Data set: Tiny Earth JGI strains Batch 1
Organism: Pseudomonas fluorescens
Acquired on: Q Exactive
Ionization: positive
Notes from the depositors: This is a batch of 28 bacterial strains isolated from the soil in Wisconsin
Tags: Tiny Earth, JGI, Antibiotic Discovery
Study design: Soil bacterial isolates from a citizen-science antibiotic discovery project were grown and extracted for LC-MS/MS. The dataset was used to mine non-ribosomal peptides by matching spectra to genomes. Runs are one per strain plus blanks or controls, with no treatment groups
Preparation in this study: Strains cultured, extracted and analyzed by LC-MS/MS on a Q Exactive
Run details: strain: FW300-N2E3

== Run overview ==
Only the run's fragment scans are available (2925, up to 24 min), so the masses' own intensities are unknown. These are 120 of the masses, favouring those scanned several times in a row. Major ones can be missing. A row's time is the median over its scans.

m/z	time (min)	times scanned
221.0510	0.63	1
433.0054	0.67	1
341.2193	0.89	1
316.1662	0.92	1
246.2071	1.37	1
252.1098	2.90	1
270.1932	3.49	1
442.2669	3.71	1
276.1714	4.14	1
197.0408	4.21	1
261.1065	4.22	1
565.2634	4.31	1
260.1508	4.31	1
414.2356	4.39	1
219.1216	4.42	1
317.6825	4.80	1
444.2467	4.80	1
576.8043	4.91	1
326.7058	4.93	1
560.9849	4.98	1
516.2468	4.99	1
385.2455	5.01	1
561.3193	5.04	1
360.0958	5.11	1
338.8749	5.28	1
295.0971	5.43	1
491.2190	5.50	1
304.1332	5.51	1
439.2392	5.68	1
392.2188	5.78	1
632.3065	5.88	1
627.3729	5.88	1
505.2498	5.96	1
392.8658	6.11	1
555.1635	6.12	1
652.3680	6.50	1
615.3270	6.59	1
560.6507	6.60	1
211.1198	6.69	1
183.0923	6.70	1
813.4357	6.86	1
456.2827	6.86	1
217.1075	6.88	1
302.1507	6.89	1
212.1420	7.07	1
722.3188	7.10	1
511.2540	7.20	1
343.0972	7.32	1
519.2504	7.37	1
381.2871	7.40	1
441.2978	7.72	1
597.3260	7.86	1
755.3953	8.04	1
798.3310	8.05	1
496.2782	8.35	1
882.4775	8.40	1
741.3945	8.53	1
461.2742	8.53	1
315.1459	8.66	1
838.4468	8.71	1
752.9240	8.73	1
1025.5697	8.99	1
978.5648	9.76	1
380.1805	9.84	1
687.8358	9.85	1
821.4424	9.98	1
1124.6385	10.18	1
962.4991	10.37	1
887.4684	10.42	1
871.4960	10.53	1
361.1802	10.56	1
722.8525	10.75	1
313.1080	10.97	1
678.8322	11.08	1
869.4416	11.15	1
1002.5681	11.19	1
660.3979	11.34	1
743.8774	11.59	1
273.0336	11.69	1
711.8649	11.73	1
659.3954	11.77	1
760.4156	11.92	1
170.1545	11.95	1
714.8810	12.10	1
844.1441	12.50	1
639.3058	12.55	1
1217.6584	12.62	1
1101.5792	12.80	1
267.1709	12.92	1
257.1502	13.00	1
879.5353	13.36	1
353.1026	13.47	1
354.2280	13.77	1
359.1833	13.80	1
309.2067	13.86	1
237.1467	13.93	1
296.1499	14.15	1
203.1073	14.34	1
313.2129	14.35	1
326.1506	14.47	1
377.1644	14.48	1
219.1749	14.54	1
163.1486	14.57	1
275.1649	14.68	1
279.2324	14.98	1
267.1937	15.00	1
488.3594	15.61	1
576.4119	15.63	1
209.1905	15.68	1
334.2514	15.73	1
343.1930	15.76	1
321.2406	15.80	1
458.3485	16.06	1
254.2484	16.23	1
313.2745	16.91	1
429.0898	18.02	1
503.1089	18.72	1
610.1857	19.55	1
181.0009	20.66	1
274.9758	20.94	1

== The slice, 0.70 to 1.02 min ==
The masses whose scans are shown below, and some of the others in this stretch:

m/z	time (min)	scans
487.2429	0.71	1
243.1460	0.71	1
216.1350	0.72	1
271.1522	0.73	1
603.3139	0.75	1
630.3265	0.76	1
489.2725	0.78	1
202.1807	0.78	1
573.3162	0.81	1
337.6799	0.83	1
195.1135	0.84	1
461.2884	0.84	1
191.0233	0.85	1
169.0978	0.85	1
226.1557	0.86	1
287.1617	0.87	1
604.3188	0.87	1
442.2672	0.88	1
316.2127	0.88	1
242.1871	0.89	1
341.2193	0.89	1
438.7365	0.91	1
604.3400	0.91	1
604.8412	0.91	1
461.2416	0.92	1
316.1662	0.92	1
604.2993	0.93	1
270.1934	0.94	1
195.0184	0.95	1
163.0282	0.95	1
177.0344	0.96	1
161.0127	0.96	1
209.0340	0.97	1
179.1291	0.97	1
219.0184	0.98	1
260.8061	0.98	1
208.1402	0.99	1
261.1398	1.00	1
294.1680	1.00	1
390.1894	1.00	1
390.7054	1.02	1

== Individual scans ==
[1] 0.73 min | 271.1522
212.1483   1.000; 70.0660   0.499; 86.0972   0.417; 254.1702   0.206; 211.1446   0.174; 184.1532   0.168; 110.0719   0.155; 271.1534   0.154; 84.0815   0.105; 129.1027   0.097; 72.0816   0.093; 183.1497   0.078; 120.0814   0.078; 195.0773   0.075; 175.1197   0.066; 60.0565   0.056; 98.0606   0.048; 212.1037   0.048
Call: Low-mass fragments fit 129.1027 C6H13N2O+, 120.0814 C8H10N+, 110.0719 C5H8N3+, 86.0972 C5H12N+, 84.0815 C5H10N+. Commonly read as 110.0719 (histidine immonium), 86.0972 (leucine or isoleucine immonium), though other structures fit.

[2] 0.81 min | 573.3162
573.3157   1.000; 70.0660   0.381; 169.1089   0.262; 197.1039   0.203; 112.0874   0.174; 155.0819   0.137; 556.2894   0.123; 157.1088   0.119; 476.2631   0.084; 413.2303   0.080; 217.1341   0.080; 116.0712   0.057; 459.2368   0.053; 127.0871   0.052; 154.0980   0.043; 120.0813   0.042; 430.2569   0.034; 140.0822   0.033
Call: Tentatively NC(N)=NCCCC(N)C(=O)NCC(=O)N1CCCC1C(=O)NC(Cc1ccccc1)C(=O)N1CCCC1C(=O)O or a related isomer (C27H40N8O6, [M+H]+). Estimated probability 0.52.

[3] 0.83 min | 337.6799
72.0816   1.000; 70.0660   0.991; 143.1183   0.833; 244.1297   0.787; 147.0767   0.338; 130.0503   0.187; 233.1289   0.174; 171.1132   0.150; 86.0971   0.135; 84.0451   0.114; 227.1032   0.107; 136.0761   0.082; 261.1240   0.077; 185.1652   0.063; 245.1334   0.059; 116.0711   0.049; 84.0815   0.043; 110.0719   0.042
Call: Low-mass fragments fit 136.0761 C8H10NO+, 130.0503 C5H8NO3+, 86.0971 C5H12N+, 84.0451 C4H6NO+.

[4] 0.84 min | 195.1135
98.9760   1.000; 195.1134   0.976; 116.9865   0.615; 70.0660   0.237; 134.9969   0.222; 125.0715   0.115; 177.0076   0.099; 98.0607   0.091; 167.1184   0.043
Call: Fragments: 125.0715 C6H9N2O+, 70.0660 C4H8N+. Ion formula probably C10H15N2O2+. Some main peaks are unassigned, so the spectrum may be mixed.

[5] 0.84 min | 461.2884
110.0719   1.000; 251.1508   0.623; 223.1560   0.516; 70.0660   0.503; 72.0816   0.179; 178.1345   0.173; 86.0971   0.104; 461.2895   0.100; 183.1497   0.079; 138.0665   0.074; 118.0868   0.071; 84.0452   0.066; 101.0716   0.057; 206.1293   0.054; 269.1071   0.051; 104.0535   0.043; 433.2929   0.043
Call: Ion formula probably C23H37N6O4+. Estimated probability 0.51.

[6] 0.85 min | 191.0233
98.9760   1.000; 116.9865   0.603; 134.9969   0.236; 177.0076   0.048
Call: Reads as calcium adduct ion (CaC5H11O5+). Estimated probability 0.88.

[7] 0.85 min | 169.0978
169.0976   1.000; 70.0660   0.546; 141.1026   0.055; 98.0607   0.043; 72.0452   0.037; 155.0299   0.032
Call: Likely Cyclo(-Ala-Pro), CC1N=C(O)C2CCCN2C1=O (C8H12N2O2, [M+H]+). Estimated probability 0.71.
Ranked candidates for C8H12N2O2 [M+H]+: Cyclo(-Ala-Pro), CC1N=C(O)C2CCCN2C1=O 0.71; not listed 0.29

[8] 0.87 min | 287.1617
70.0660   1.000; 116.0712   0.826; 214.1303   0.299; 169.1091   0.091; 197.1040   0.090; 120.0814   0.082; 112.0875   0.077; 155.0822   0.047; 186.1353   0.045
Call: Fragment formulas: 120.0814 C8H10N+, 116.0712 C5H10NO2+, 70.0660 C4H8N+. Ion formula probably C13H23N2O5+. Estimated probability 0.65.

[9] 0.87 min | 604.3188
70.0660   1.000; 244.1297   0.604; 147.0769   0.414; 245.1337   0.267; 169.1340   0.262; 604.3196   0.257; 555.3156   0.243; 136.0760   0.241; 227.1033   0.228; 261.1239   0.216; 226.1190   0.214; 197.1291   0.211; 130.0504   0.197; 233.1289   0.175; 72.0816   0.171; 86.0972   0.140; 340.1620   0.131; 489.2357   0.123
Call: Low-mass fragments fit 169.1340 C9H17N2O+, 147.0769 C5H11N2O3+, 136.0760 C8H10NO+, 130.0504 C5H8NO3+, 86.0972 C5H12N+. Commonly read as 136.0760 (tyrosine immonium), though other structures fit.

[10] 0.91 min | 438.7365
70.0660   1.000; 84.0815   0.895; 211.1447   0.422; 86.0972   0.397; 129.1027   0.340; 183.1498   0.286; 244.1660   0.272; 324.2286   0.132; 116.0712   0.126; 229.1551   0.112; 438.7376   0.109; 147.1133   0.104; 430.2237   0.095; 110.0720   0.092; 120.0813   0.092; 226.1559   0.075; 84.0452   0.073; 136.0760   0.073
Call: Low-mass fragments fit 147.1133 C6H15N2O2+, 129.1027 C6H13N2O+, 116.0712 C5H10NO2+, 86.0972 C5H12N+, 84.0815 C5H10N+. Commonly read as 86.0972 (leucine or isoleucine immonium), 84.0815 (lysine or pipecolate immonium), though other structures fit.

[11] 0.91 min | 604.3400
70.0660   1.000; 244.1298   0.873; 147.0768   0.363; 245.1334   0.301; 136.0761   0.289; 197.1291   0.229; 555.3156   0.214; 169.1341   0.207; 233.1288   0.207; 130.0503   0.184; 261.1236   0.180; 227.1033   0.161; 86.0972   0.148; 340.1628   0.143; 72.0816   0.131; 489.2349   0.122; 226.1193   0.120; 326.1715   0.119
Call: Low-mass fragments fit 169.1341 C9H17N2O+, 147.0768 C5H11N2O3+, 136.0761 C8H10NO+, 130.0503 C5H8NO3+, 86.0972 C5H12N+. Commonly read as 136.0761 (tyrosine immonium), though other structures fit.

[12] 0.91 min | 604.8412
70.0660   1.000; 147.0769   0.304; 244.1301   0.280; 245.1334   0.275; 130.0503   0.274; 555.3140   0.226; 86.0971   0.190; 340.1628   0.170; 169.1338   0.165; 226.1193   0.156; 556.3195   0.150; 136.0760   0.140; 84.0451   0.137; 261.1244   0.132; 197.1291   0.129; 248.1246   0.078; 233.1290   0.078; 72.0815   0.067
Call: Low-mass fragments fit 169.1338 C9H17N2O+, 147.0769 C5H11N2O3+, 136.0760 C8H10NO+, 130.0503 C5H8NO3+, 86.0971 C5H12N+. Commonly read as 86.0971 (leucine or isoleucine immonium), though other structures fit.

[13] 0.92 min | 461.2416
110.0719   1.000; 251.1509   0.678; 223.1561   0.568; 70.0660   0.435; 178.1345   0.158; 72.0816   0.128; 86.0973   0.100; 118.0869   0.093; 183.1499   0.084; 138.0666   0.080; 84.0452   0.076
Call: Low-mass fragments fit 138.0666 C6H8N3O+, 118.0869 C5H12NO2+, 110.0719 C5H8N3+, 84.0452 C4H6NO+. Commonly read as 110.0719 (histidine immonium), though other structures fit.

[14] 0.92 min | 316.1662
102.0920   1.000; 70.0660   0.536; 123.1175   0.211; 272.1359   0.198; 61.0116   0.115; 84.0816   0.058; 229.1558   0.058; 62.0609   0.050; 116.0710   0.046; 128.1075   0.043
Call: Low-mass fragments fit 123.1175 C9H15+, 102.0920 C5H12NO+, 84.0816 C5H10N+.

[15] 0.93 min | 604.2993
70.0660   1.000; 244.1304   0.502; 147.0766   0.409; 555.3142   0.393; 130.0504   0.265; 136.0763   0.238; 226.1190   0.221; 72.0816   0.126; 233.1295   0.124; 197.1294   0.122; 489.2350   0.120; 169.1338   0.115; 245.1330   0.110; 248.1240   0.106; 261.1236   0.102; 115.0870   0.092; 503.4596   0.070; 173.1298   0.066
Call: C29H42N5O9+; most likely C29H41N5O9 as [M+H]+. No structure assigned. Estimated probability 0.73.
Ranked candidates for C29H41N5O9 [M+H]+: beta-casochemotide-1, CC(C)C(NC(=O)C1CCCN1C(=O)C(N)Cc1ccc(O)cc1)C(=O)NC(CCC(=O)O)C(=O)N1CCCC1C(=O)O 0.10; not listed 0.90

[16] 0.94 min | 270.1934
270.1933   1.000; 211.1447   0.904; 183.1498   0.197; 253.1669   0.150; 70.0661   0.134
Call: Assigned ions: 253.1669 C12H21N4O2+, 211.1447 C11H19N2O2+, 183.1498 C10H19N2O+, 70.0661 C4H8N+. Tentatively cyclo(L-Leu-Arg), CC(C)CC1NC(=O)C(CCCNC(=N)N)NC1=O or a related isomer (C12H23N5O2, [M+H]+). Estimated probability 0.51. Likely class: Carboxylic acids and derivatives.
Ranked candidates for C12H23N5O2 [M+H]+: cyclo(L-Leu-Arg), CC(C)CC1NC(=O)C(CCCNC(=N)N)NC1=O 0.24; CCC(C)C1NC(=O)C(CCCNC(=N)N)NC1=O (in silico) 0.07; not listed 0.69

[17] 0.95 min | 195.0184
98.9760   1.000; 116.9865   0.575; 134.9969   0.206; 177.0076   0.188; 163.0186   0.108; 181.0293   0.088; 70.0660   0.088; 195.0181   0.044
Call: Reads as calcium adduct ion (CaC4H11O6+). Estimated probability 0.76.

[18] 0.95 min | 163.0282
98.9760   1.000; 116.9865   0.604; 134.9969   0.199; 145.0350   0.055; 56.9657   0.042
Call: Likely inorganic or metal-containing ion. Estimated probability 0.80.

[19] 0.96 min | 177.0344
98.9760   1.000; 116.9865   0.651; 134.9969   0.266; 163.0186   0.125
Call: Reads as calcium adduct ion (CaC7H9N2O+). Estimated probability 0.73.

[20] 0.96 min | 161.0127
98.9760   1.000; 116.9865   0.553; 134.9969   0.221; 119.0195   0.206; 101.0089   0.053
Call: Reads as magnesium adduct ion (MgC4H9O3S+). Estimated probability 0.77.

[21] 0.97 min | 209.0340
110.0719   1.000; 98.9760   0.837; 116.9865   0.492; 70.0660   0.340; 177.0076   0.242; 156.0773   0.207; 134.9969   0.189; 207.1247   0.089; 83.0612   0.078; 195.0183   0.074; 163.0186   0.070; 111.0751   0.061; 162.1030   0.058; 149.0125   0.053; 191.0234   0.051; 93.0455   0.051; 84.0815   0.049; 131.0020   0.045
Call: Reads as calcium adduct ion (CaC6H12NO3Na+). Estimated probability 0.56.

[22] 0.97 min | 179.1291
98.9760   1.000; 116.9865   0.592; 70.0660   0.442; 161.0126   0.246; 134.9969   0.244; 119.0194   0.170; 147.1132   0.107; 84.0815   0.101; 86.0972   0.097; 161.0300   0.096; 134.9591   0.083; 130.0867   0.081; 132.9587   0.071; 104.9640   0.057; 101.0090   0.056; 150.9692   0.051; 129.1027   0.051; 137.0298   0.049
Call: Low-mass fragments fit 86.0972 C5H12N+, 84.0815 C5H10N+.

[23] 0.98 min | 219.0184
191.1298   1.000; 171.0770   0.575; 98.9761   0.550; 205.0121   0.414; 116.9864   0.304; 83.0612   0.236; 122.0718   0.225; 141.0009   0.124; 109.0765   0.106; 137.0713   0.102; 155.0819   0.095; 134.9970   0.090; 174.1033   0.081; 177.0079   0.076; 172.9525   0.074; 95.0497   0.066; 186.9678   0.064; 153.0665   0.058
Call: Unassigned.

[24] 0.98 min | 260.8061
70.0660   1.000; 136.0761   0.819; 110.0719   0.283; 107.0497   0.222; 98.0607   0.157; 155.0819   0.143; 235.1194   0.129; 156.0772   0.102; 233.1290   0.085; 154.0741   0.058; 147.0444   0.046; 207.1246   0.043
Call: Not annotated.

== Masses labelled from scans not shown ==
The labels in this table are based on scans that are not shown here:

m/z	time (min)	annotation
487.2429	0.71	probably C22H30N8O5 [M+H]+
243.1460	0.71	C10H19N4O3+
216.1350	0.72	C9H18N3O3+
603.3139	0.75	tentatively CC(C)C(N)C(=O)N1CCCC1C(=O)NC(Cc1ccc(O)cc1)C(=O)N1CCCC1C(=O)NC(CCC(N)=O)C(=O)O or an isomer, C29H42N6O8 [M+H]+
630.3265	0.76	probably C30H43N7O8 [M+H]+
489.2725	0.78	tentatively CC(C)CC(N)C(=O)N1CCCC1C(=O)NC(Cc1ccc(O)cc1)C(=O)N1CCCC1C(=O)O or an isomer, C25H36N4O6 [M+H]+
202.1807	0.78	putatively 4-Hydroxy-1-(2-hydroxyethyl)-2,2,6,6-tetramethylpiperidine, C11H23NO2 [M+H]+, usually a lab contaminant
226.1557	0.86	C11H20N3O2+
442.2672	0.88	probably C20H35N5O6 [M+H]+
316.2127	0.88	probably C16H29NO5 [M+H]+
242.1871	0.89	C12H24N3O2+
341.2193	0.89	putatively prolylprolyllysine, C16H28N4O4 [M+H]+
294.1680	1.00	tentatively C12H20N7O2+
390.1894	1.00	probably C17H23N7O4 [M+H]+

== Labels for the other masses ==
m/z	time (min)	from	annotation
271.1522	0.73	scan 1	unlabelled
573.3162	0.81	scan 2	tentatively NC(N)=NCCCC(N)C(=O)NCC(=O)N1CCCC1C(=O)NC(Cc1ccccc1)C(=O)N1CCCC1C(=O)O or an isomer, C27H40N8O6 [M+H]+
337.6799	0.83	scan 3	unlabelled
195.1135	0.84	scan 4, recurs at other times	tentatively C10H15N2O2+ (the spectrum may be mixed) (perhaps background, or a peak's tail)
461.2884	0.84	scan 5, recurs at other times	tentatively C23H37N6O4+ (perhaps background, or a peak's tail)
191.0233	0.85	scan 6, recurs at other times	probably a calcium adduct ion (perhaps background, or a peak's tail)
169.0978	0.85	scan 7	likely Cyclo(-Ala-Pro), C8H12N2O2 [M+H]+
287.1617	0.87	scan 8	tentatively C13H23N2O5+
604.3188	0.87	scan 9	unlabelled
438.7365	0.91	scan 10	unlabelled
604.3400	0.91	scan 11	unlabelled
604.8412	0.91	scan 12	unlabelled
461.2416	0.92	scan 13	unlabelled
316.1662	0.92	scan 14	unlabelled
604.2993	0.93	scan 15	probably C29H41N5O9 [M+H]+
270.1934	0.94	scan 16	tentatively cyclo(L-Leu-Arg) or an isomer, C12H23N5O2 [M+H]+
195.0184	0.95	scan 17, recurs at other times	probably a calcium adduct ion (perhaps background, or a peak's tail)
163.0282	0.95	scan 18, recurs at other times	probably an inorganic or metal-containing ion (perhaps background, or a peak's tail)
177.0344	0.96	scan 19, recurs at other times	probably a calcium adduct ion (perhaps background, or a peak's tail)
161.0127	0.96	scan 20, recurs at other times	probably a magnesium adduct ion (perhaps background, or a peak's tail)
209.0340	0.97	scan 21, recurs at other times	probably a calcium adduct ion (perhaps background, or a peak's tail)
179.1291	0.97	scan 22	unlabelled
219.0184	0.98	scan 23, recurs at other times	unlabelled (perhaps background, or a peak's tail)
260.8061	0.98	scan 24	unlabelled
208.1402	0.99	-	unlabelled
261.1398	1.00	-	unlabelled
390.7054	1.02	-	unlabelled